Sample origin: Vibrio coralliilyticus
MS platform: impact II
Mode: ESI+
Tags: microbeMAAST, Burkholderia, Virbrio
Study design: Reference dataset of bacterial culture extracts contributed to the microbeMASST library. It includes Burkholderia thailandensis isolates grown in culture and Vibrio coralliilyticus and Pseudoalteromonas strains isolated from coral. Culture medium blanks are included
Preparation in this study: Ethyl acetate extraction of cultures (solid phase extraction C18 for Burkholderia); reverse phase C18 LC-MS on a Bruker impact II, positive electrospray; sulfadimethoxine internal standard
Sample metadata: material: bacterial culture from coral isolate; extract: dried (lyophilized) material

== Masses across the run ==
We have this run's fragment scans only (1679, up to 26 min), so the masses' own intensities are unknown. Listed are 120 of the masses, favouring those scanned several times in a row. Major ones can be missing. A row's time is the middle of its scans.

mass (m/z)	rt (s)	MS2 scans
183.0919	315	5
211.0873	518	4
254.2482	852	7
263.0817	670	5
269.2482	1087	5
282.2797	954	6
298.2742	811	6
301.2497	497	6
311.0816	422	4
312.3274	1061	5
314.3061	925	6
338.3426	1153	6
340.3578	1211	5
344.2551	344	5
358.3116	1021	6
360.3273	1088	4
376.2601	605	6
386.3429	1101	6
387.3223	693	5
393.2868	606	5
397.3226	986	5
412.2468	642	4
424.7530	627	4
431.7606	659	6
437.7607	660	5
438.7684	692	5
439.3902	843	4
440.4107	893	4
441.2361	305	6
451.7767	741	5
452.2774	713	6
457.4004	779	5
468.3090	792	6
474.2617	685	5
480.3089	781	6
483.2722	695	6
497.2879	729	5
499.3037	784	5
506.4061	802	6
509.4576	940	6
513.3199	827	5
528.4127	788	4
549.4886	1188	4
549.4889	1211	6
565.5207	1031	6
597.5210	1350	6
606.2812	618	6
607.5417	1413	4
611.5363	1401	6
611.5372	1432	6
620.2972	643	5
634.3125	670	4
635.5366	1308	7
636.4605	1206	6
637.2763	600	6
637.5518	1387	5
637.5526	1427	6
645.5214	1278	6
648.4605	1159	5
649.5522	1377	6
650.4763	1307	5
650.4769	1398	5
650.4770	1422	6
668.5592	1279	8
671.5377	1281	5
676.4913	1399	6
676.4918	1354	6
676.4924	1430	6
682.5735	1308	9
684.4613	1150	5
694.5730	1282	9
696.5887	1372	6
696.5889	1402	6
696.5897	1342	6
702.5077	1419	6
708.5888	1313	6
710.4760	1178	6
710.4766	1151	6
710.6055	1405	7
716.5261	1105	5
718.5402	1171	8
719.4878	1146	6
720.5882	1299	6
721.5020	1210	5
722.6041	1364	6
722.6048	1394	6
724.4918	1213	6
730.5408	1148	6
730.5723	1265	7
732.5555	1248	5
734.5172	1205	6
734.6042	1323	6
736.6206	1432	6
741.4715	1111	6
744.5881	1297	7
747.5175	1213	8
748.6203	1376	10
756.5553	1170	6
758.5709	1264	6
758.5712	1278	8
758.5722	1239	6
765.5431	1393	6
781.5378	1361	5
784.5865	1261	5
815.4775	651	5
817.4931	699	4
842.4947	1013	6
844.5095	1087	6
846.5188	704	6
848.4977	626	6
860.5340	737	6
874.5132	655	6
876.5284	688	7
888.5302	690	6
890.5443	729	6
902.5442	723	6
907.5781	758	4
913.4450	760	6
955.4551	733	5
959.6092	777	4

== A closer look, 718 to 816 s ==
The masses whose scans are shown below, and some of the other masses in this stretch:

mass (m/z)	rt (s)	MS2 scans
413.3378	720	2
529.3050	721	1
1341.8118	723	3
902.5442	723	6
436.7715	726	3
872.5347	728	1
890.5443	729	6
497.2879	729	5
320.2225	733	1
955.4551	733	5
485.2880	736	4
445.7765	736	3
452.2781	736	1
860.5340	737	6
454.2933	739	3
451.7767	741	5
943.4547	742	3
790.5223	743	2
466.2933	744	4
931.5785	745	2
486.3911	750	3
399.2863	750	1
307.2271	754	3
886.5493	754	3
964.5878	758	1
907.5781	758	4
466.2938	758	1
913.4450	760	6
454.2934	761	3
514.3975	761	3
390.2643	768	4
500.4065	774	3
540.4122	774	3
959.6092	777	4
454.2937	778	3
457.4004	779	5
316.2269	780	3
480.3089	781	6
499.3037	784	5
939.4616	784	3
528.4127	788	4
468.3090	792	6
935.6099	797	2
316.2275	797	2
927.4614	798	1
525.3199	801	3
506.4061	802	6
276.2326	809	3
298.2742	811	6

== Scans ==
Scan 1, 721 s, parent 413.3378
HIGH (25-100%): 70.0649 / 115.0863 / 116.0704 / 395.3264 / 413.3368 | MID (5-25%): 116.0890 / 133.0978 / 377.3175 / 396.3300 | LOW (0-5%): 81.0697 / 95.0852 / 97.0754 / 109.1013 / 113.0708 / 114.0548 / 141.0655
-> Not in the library, but it fragments like FA 16:1 amide of ornithine offset by +44.0262 = +C2H4O. So [M+H]+ of C23H44N2O4. The link is tentative.
Assigned peaks:
70.0649 C4H8N+
81.0697 C6H9+
95.0852 C7H11+
97.0754 C5H9N2+
109.1013 C8H13+
115.0863 C5H11N2O+
116.0704 C5H10NO2+
133.0978 C5H13N2O2+
377.3175 C23H41N2O2+ loss of 2 H2O
395.3264 C23H43N2O3+ loss of H2O
413.3368 C23H45N2O4+ (precursor)

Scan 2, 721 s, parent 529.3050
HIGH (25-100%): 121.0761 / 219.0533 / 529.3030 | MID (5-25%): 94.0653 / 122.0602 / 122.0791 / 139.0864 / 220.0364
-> Small ions: 122.0602 C7H8NO+, 121.0761 C7H9N2+, 94.0653 C6H8N+.

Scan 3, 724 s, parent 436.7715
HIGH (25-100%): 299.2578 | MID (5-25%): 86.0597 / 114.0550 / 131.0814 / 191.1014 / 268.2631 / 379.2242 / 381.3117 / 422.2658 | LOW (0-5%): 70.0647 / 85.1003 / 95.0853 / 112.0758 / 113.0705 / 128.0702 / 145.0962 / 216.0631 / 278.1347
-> Small ions: 131.0814 C5H11N2O2+, 114.0550 C5H8NO2+, 86.0597 C4H8NO+.

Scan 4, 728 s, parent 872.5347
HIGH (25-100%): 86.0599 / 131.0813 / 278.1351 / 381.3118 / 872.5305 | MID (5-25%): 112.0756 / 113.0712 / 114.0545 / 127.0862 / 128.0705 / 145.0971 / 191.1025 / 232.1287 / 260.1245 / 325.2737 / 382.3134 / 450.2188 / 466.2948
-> Ion C41H74N7O13+, likely [M+H]+ of C41H73N7O13; structure open. (p = 0.92).
Candidates for C41H73N7O13 [M+H]+, with the chance of each:
CCCCCCC=CCCCCCCCCC(=O)NC(CCCN(O)C(C)=O)C(=O)NC(CCCN(O)C(C)=O)C(=O)NC(CO)C(=O)NC(CCCN(O)C(C)=O)C(=O)O (in silico), p=21%
none of these, p=79%
Assigned peaks:
86.0599 C4H8NO+
112.0756 C6H10NO+
113.0712 C5H9N2O+
114.0545 C5H8NO2+
127.0862 C6H11N2O+
128.0705 C6H10NO2+
131.0813 C5H11N2O2+
145.0971 C6H13N2O2+
191.1025 C7H15N2O4+
232.1287 C9H18N3O4+
325.2737 C20H37O3+
381.3118 C22H41N2O3+
872.5305 C41H74N7O13+ (precursor)

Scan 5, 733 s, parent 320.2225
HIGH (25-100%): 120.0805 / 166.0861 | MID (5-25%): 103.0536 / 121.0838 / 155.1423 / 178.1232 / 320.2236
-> Ion C19H30NO3+, likely [M+H]+ of C19H29NO3; structure open. (p = 1.00).
Assigned peaks:
103.0536 C8H7+
120.0805 C8H10N+
155.1423 C10H19O+
166.0861 C9H12NO2+
178.1232 C11H16NO+
320.2236 C19H30NO3+ (precursor)

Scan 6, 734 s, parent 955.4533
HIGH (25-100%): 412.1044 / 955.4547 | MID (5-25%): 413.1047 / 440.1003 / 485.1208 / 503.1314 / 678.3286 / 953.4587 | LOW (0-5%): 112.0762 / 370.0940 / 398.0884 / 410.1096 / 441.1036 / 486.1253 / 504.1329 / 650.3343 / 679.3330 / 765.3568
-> Small ions: 112.0762 C6H10NO+.

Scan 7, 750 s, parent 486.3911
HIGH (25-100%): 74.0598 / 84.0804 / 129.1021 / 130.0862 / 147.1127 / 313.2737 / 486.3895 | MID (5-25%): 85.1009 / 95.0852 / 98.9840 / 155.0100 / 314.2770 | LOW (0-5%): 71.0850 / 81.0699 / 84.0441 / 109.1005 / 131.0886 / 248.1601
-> Ion C26H52N3O5+, likely [M+H]+ of C26H51N3O5; structure open. (p = 0.98). Class: Carboxylic acids and derivatives.
Candidates for C26H51N3O5 [M+H]+, with the chance of each:
CCCCCCCCCCCCCCCC(=O)NC(CCCCN)C(=O)NC(C(=O)O)C(C)O, p=17%
CCCCCCCCCCCCCCCC(=O)NC(C(=O)NC(CCCCN)C(=O)O)C(C)O (in silico), p=7%
CCCCCCCCCCCCCCCC(=O)OC(C)C(N)C(=O)NC(CCCCN)C(=O)O (in silico), p=5%
none of these, p=71%
Assigned peaks:
71.0850 C5H11+
74.0598 C3H8NO+
81.0699 C6H9+
84.0441 C4H6NO+
84.0804 C5H10N+
85.1009 C6H13+
95.0852 C7H11+
109.1005 C8H13+
129.1021 C6H13N2O+
130.0862 C6H12NO2+
147.1127 C6H15N2O2+
248.1601 C10H22N3O4+
313.2737 C19H37O3+
486.3895 C26H52N3O5+ (precursor)

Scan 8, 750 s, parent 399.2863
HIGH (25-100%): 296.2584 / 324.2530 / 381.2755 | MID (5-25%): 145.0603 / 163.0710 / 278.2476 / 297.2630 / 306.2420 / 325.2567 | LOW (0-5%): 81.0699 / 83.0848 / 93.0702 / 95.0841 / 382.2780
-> Ion C21H39N2O5+, likely [M+H]+ of C21H38N2O5; structure open. (p = 0.99). Class: Carboxylic acids and derivatives.
Assigned peaks:
81.0699 C6H9+
83.0848 C6H11+
93.0702 C7H9+
145.0603 C5H9N2O3+
163.0710 C5H11N2O4+
278.2476 C18H32NO+
296.2584 C18H34NO2+
306.2420 C19H32NO2+ loss of C2H7NO3
324.2530 C19H34NO3+ loss of C2H5NO2
381.2755 C21H37N2O4+ loss of H2O

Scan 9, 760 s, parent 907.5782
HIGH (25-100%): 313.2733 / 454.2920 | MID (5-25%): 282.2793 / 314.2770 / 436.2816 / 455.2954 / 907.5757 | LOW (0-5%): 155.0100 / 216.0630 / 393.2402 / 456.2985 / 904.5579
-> Composition C42H89N2O14P2+; not identified further. (p = 1.00).
Assigned peaks:
216.0630 C5H15NO6P+
282.2793 C18H36NO+
313.2733 C19H37O3+
436.2816 C21H43NO6P+
454.2920 C21H45NO7P+
907.5757 C42H89N2O14P2+ (precursor)

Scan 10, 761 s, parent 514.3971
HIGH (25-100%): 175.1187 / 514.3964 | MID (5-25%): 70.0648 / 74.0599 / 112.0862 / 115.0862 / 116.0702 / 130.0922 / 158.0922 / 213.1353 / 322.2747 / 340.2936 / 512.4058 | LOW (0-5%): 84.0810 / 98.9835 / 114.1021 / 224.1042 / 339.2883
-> Ion C26H52N5O5+, likely [M+H]+ of C26H51N5O5; structure open. (p = 0.96).
Candidates for C26H51N5O5 [M+H]+, with the chance of each:
CCCCCCCCCCCCCCCC(=O)NC(CCCNC(=N)N)C(=O)NC(C(=O)O)C(C)O (in silico), p=11%
CCCCCCCCCCCCCCCC(=O)NC(C(=O)NC(CCCNC(=N)N)C(=O)O)C(C)O (in silico), p=8%
none of these, p=81%
Assigned peaks:
70.0648 C4H8N+
74.0599 C3H8NO+
84.0810 C5H10N+
112.0862 C5H10N3+
114.1021 C5H12N3+
115.0862 C5H11N2O+
116.0702 C5H10NO2+
158.0922 C6H12N3O2+
175.1187 C6H15N4O2+
213.1353 C9H17N4O2+
224.1042 C12H16O4+•
322.2747 C20H36NO2+
339.2883 C21H39O3+
514.3964 C26H52N5O5+ (precursor)

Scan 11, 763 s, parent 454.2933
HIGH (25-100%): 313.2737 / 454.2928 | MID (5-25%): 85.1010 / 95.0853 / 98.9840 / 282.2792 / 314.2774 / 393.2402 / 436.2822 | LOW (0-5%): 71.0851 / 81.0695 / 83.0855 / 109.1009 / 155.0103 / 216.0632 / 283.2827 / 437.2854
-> LPE 16:0, C21H44NO7P, [M+H]+; lysophosphatidylethanolamine by its class-specific fragments.
Assigned peaks:
85.1010 C6H13+
95.0853 C7H11+
98.9840 H4O4P+
216.0632 C5H15NO6P+
282.2792 C18H36NO+
313.2737 C19H37O3+
393.2402 C19H38O6P+ loss of C2H7NO
436.2822 C21H43NO6P+ loss of H2O
454.2928 C21H45NO7P+ (precursor)

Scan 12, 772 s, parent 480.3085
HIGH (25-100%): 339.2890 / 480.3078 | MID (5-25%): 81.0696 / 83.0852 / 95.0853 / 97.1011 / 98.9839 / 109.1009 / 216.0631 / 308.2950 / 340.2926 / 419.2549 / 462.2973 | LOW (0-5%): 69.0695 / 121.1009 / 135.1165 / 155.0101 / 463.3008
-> Lipid: LPE 18:1 (C23H46NO7P, [M+H]+).
Assigned peaks:
69.0695 C5H9+
81.0696 C6H9+
83.0852 C6H11+
95.0853 C7H11+
97.1011 C7H13+
98.9839 H4O4P+
109.1009 C8H13+
121.1009 C9H13+
216.0631 C5H15NO6P+
308.2950 C20H38NO+
339.2890 C21H39O3+
419.2549 C21H40O6P+ loss of C2H7NO
462.2973 C23H45NO6P+ loss of H2O
480.3078 C23H47NO7P+ (precursor)

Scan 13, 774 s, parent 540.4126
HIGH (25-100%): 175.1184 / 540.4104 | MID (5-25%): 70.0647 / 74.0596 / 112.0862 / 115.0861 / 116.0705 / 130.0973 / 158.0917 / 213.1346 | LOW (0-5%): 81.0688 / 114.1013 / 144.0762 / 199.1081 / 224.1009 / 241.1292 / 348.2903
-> Ion C28H54N5O5+, likely [M+H]+ of C28H53N5O5; structure open. (p = 0.98).
Candidates for C28H53N5O5 [M+H]+, with the chance of each:
CCCCCCCCC=CCCCCCCCC(=O)NC(C(=O)NC(CCCNC(=N)N)C(=O)O)C(C)O (in silico), p=15%
CCCCCCCCC=CCCCCCCCC(=O)OC(C)C(N)C(=O)NC(CCCN=C(N)N)C(=O)O (in silico), p=3%
CCCCCCCCC=CCCCCCCCC(=O)NC(CCCNC(=N)N)C(=O)NC(C(=O)O)C(C)O (in silico), p=3%
none of these, p=79%
Assigned peaks:
70.0647 C4H8N+
74.0596 C3H8NO+
112.0862 C5H10N3+
115.0861 C5H11N2O+
116.0705 C5H10NO2+
130.0973 C5H12N3O+
144.0762 C5H10N3O2+
158.0917 C6H12N3O2+
175.1184 C6H15N4O2+
199.1081 C9H15N2O3+
213.1346 C9H17N4O2+
241.1292 C10H17N4O3+
348.2903 C22H38NO2+
540.4104 C28H54N5O5+ (precursor)

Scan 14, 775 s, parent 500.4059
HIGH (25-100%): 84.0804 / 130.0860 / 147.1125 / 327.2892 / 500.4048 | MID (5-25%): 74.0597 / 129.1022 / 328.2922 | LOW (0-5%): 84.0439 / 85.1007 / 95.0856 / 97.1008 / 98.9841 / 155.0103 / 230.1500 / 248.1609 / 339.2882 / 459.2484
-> Ion C27H54N3O5+, likely [M+H]+ of C27H53N3O5; structure open. (p = 0.98).
Candidates for C27H53N3O5 [M+H]+, with the chance of each:
CCCCCCCCCCCCCCCCC(=O)NC(C(=O)NC(CCCCN)C(=O)O)C(C)O (in silico), p=11%
CCCCCCCCCCCCCCCCC(=O)NC(CCCCN)C(=O)NC(C(=O)O)C(C)O (in silico), p=3%
none of these, p=86%
Assigned peaks:
74.0597 C3H8NO+
84.0439 C4H6NO+
84.0804 C5H10N+
85.1007 C6H13+
95.0856 C7H11+
97.1008 C7H13+
129.1022 C6H13N2O+
130.0860 C6H12NO2+
147.1125 C6H15N2O2+
230.1500 C10H20N3O3+
248.1609 C10H22N3O4+
327.2892 C20H39O3+
339.2882 C21H39O3+
500.4048 C27H54N3O5+ (precursor)

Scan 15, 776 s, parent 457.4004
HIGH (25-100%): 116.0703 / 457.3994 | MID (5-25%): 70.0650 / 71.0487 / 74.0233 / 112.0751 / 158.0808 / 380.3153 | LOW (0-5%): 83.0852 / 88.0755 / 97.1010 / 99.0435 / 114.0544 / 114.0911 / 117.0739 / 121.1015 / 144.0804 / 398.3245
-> Candidate ion formulas, none certain: C26H53N2O4+ 0.62. Top candidate: [M+H]+ of C26H52N2O4. Under C26H53N2O4+: fragments: 398.3245 C23H44NO4+, 380.3153 C23H42NO3+, 158.0808 C7H12NO3+, 144.0804 C10H10N+, 116.0703 C5H10NO2+, 114.0544 C5H8NO2+, 112.0751 C6H10NO+, 97.1010 C7H13+, 88.0755 C4H10NO+, 83.0852 C6H11+, 74.0233 C2H4NO2+, 71.0487 C4H7O+, 70.0650 C4H8N+.

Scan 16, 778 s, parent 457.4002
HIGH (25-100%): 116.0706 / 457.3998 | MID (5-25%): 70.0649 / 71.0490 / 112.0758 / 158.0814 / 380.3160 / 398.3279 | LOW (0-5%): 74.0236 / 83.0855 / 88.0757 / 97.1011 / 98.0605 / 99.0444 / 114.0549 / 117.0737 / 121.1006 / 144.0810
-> Candidate ion formulas, none certain: C26H53N2O4+ 0.59. Top candidate: [M+H]+ of C26H52N2O4. Under C26H53N2O4+: assigned product ions: 398.3279 C23H44NO4+, 380.3160 C23H42NO3+, 158.0814 C7H12NO3+, 116.0706 C5H10NO2+, 114.0549 C5H8NO2+, 112.0758 C6H10NO+, 97.1011 C7H13+, 88.0757 C4H10NO+, 83.0855 C6H11+, 74.0236 C2H4NO2+, 71.0490 C4H7O+, 70.0649 C4H8N+.

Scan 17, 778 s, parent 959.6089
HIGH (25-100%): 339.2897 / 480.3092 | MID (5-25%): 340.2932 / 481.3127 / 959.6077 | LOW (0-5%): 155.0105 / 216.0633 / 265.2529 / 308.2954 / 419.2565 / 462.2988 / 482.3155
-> Elutes with scan 12, and the two masses fit one molecule, C23H46NO7P, as [M+H]+ there and [2M+H]+ here. That would make the ion C46H93N2O14P2+.
Assigned peaks:
216.0633 C5H15NO6P+
308.2954 C20H38NO+
339.2897 C21H39O3+
959.6077 C46H93N2O14P2+ (precursor)

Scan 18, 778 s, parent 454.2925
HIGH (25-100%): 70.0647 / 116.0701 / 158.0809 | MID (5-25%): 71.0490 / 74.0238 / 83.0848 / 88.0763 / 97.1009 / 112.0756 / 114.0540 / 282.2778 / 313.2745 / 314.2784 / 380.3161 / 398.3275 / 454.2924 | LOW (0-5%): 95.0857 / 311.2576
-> A weak lead: LPE 16:0, C21H44NO7P, [M+H]+. This scan alone may not settle the call. (p = 0.64).
Assigned peaks:
70.0647 C4H8N+
71.0490 C4H7O+
74.0238 C2H4NO2+
83.0848 C6H11+
88.0763 C4H10NO+
95.0857 C7H11+
97.1009 C7H13+
112.0756 C6H10NO+
114.0540 C5H8NO2+
116.0701 C5H10NO2+
158.0809 C7H12NO3+
282.2778 C18H36NO+
313.2745 C19H37O3+
454.2924 C21H45NO7P+ (precursor)

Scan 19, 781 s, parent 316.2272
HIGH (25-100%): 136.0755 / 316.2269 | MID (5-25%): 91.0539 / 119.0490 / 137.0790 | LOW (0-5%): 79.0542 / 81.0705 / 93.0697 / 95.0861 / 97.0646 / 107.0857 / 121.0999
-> Composition C20H30NO2+; not identified further. (p = 0.99).
Assigned peaks:
91.0539 C7H7+
119.0490 C8H7O+
136.0755 C8H10NO+
316.2269 C20H30NO2+ (precursor)

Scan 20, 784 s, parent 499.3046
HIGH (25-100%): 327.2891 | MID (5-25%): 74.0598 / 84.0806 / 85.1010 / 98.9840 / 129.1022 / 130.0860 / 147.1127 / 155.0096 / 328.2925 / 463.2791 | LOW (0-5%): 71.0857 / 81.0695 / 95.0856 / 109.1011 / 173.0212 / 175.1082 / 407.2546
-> Small ions: 147.1127 C6H15N2O2+, 129.1022 C6H13N2O+, 85.1010 C6H13+, 84.0806 C5H10N+, 74.0598 C3H8NO+.

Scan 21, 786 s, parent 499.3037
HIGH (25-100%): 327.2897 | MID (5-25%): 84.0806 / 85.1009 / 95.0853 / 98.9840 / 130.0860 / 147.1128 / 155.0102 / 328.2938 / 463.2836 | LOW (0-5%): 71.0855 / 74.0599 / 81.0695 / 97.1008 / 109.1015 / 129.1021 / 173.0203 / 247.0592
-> A weak lead: LPG 17:0, C23H47O9P, [M+H]+. (p = 0.68).
Assigned peaks:
85.1009 C6H13+
95.0853 C7H11+
98.9840 H4O4P+
155.0102 C3H8O5P+
173.0203 C3H10O6P+
327.2897 C20H39O3+
463.2836 C23H44O7P+ loss of 2 H2O

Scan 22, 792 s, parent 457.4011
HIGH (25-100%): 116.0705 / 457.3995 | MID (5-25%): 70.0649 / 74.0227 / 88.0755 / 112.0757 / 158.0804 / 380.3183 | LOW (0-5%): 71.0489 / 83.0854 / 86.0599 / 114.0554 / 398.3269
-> Neutral losses: C3H9N to 398.3269. Candidate ion formulas, none certain: C26H53N2O4+ 0.76. Top candidate: [M+H]+ of C26H52N2O4. Under C26H53N2O4+: fragment formulas: 398.3269 C23H44NO4+, 158.0804 C7H12NO3+, 116.0705 C5H10NO2+, 114.0554 C5H8NO2+, 112.0757 C6H10NO+, 88.0755 C4H10NO+, 86.0599 C4H8NO+, 83.0854 C6H11+, 74.0227 C2H4NO2+, 71.0489 C4H7O+, 70.0649 C4H8N+.

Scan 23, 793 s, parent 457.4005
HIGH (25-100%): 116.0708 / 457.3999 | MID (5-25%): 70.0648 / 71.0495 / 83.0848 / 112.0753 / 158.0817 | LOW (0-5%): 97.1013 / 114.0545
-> Candidate ion formulas, none certain: C26H53N2O4+ 0.78. Top candidate: [M+H]+ of C26H52N2O4. Under C26H53N2O4+: fragments: 158.0817 C7H12NO3+, 116.0708 C5H10NO2+, 114.0545 C5H8NO2+, 112.0753 C6H10NO+, 97.1013 C7H13+, 83.0848 C6H11+, 71.0495 C4H7O+, 70.0648 C4H8N+.

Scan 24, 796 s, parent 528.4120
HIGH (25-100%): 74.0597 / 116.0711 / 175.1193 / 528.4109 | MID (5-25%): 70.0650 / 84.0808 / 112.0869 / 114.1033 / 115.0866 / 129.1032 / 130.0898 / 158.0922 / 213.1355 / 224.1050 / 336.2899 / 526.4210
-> Ion C27H54N5O5+, likely [M+H]+ of C27H53N5O5; structure open. (p = 0.98).
Assigned peaks:
70.0650 C4H8N+
74.0597 C3H8NO+
84.0808 C5H10N+
112.0869 C5H10N3+
114.1033 C5H12N3+
115.0866 C5H11N2O+
116.0711 C5H10NO2+
158.0922 C6H12N3O2+
175.1193 C6H15N4O2+
336.2899 C21H38NO2+
528.4109 C27H54N5O5+ (precursor)

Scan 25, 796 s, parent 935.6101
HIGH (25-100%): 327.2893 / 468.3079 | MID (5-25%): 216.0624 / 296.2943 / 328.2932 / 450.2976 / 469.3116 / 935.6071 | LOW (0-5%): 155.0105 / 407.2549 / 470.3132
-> Composition C44H93N2O14P2+; not identified further. (p = 0.96).
Assigned peaks:
216.0624 C5H15NO6P+
296.2943 C19H38NO+
327.2893 C20H39O3+
450.2976 C22H45NO6P+
468.3079 C22H47NO7P+
935.6071 C44H93N2O14P2+ (precursor)

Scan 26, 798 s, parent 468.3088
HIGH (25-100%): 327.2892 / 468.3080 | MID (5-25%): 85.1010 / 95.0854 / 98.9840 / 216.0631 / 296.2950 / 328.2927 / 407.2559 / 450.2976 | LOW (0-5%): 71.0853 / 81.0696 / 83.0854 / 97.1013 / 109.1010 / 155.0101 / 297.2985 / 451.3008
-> Fragments are those of a lysophosphatidylethanolamine. Mass fits LPE 17:0, C22H46NO7P, as [M+H]+.
Assigned peaks:
71.0853 C5H11+
85.1010 C6H13+
95.0854 C7H11+
98.9840 H4O4P+
155.0101 C3H8O5P+
216.0631 C5H15NO6P+
296.2950 C19H38NO+
327.2892 C20H39O3+
407.2559 C20H40O6P+ loss of C2H7NO
450.2976 C22H45NO6P+ loss of H2O
468.3080 C22H47NO7P+ (precursor)

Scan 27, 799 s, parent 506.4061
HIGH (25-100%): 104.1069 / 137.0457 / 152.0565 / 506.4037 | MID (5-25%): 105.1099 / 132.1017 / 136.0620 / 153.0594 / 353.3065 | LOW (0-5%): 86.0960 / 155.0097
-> Small ions: 137.0457 C5H5N4O+, 104.1069 C5H14NO+. Commonly read as 104.1069 (choline), though other structures fit.

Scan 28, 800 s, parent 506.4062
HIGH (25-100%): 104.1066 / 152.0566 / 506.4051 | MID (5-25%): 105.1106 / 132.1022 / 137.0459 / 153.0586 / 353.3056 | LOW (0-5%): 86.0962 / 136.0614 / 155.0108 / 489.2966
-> Small ions: 132.1022 C6H14NO2+, 104.1066 C5H14NO+. Commonly read as 104.1066 (choline), though other structures fit.

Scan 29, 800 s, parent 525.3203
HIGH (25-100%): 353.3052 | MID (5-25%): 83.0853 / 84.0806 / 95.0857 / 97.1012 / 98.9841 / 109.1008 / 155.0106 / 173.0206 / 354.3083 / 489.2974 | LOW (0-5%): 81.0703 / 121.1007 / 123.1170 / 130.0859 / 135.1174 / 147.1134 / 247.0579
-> Ion C25H50O9P+, likely [M+H]+ of C25H49O9P; structure open. (p = 0.96).
Assigned peaks:
83.0853 C6H11+
95.0857 C7H11+
97.1012 C7H13+
98.9841 H4O4P+
109.1008 C8H13+
121.1007 C9H13+
155.0106 C3H8O5P+
173.0206 C3H10O6P+
353.3052 C22H41O3+
489.2974 C25H46O7P+ loss of 2 H2O

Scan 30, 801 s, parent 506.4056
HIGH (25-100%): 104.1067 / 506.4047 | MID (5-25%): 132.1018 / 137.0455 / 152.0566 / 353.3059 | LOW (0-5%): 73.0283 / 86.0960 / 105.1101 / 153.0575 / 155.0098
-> Small ions: 132.1018 C6H14NO2+, 104.1067 C5H14NO+. Commonly read as 104.1067 (choline), though other structures fit. Candidate ion formulas, none certain: C27H56NO7+ 0.37.

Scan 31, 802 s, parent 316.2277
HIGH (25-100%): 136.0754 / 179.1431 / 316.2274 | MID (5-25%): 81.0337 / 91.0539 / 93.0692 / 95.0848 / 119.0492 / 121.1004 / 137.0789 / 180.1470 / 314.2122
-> Composition C20H30NO2+; not identified further. (p = 0.99).
Assigned peaks:
81.0337 C5H5O+
91.0539 C7H7+
93.0692 C7H9+
95.0848 C7H11+
119.0492 C8H7O+
121.1004 C9H13+
136.0754 C8H10NO+
179.1431 C12H19O+
316.2274 C20H30NO2+ (precursor)

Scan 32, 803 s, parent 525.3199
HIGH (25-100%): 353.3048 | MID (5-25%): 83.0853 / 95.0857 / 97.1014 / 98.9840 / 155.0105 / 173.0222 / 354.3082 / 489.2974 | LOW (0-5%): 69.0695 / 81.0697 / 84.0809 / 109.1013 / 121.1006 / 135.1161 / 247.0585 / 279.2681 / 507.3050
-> Ion C25H50O9P+, likely [M+H]+ of C25H49O9P; structure open. (p = 0.96). Class: Glycerophospholipids.
Assigned peaks:
81.0697 C6H9+
83.0853 C6H11+
95.0857 C7H11+
97.1014 C7H13+
98.9840 H4O4P+
109.1013 C8H13+
155.0105 C3H8O5P+
353.3048 C22H41O3+
489.2974 C25H46O7P+ loss of 2 H2O

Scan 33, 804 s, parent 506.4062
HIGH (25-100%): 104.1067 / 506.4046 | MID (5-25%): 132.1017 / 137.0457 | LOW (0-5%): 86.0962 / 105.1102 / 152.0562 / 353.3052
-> Small ions: 104.1067 C5H14NO+. Commonly read as 104.1067 (choline), though other structures fit. Candidate ion formulas, none certain: C27H56NO7+ 0.63.

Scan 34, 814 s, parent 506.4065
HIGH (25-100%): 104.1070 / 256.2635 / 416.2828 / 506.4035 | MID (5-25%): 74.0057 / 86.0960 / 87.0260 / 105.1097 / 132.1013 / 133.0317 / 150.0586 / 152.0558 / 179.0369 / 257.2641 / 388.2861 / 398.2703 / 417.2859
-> Small ions: 104.1070 C5H14NO+, 86.0960 C5H12N+. Commonly read as 104.1070 (choline), though other structures fit.

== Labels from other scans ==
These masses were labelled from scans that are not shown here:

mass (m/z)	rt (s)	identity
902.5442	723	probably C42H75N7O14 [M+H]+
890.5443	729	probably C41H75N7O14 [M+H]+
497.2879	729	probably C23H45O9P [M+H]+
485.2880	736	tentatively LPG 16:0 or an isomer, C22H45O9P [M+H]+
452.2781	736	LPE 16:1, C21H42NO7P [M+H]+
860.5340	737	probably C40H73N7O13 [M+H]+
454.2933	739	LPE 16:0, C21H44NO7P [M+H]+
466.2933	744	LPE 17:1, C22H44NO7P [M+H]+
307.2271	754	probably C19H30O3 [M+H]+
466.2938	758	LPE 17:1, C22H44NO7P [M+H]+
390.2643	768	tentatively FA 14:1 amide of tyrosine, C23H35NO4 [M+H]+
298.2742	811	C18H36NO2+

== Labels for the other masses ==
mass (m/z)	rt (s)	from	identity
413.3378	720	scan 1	probably C23H44N2O4 [M+H]+
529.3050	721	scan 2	unknown
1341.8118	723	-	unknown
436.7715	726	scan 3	unknown
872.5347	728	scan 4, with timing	probably [M+H-H2O]+ of the molecule that gives 890.5443 (C41H75N7O14)
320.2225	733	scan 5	probably C19H29NO3 [M+H]+
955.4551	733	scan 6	unknown
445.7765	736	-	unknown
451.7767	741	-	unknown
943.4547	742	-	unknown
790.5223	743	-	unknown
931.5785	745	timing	probably [2M+H]+ of the molecule that gives 466.2933 (LPE 17:1)
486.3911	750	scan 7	probably C26H51N3O5 [M+H]+
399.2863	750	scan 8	probably C21H38N2O5 [M+H]+
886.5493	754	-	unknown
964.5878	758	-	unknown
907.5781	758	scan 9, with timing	probably [2M+H]+ of the molecule that gives 454.2934 (LPE 16:0)
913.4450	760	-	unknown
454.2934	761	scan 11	LPE 16:0, C21H44NO7P [M+H]+
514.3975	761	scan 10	probably C26H51N5O5 [M+H]+
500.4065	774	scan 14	probably C27H53N3O5 [M+H]+
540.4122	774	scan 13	probably C28H53N5O5 [M+H]+
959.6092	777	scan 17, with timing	probably [2M+H]+ of the molecule that gives 480.3089 (LPE 18:1)
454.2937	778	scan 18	tentatively LPE 16:0, C21H44NO7P [M+H]+
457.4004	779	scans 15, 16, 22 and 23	unknown
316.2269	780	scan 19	C20H30NO2+
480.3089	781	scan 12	LPE 18:1, C23H46NO7P [M+H]+
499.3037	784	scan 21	tentatively LPG 17:0, C23H47O9P [M+H]+
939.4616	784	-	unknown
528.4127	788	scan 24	probably C27H53N5O5 [M+H]+
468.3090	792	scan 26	LPE 17:0, C22H46NO7P [M+H]+
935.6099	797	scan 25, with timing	probably [2M+H]+ of the molecule that gives 468.3090 (LPE 17:0)
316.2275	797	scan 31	C20H30NO2+
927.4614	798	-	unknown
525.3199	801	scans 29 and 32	probably C25H49O9P [M+H]+
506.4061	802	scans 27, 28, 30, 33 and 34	unknown
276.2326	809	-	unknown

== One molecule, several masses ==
- At 729 s, 2 masses probably come from one molecule, C41H75N7O14: 890.5443 [M+H]+ and 872.5347 [M+H-H2O]+.
- At 744 s, 2 masses probably come from one molecule, LPE 17:1 (C22H44NO7P): 466.2933 [M+H]+ and 931.5785 [2M+H]+.
- At 761 s, 2 masses probably come from one molecule, LPE 16:0 (C21H44NO7P): 454.2934 [M+H]+ and 907.5781 [2M+H]+.
- At 781 s, 2 masses probably come from one molecule, LPE 18:1 (C23H46NO7P): 480.3089 [M+H]+ and 959.6092 [2M+H]+.
- At 792 s, 2 masses probably come from one molecule, LPE 17:0 (C22H46NO7P): 468.3090 [M+H]+ and 935.6099 [2M+H]+.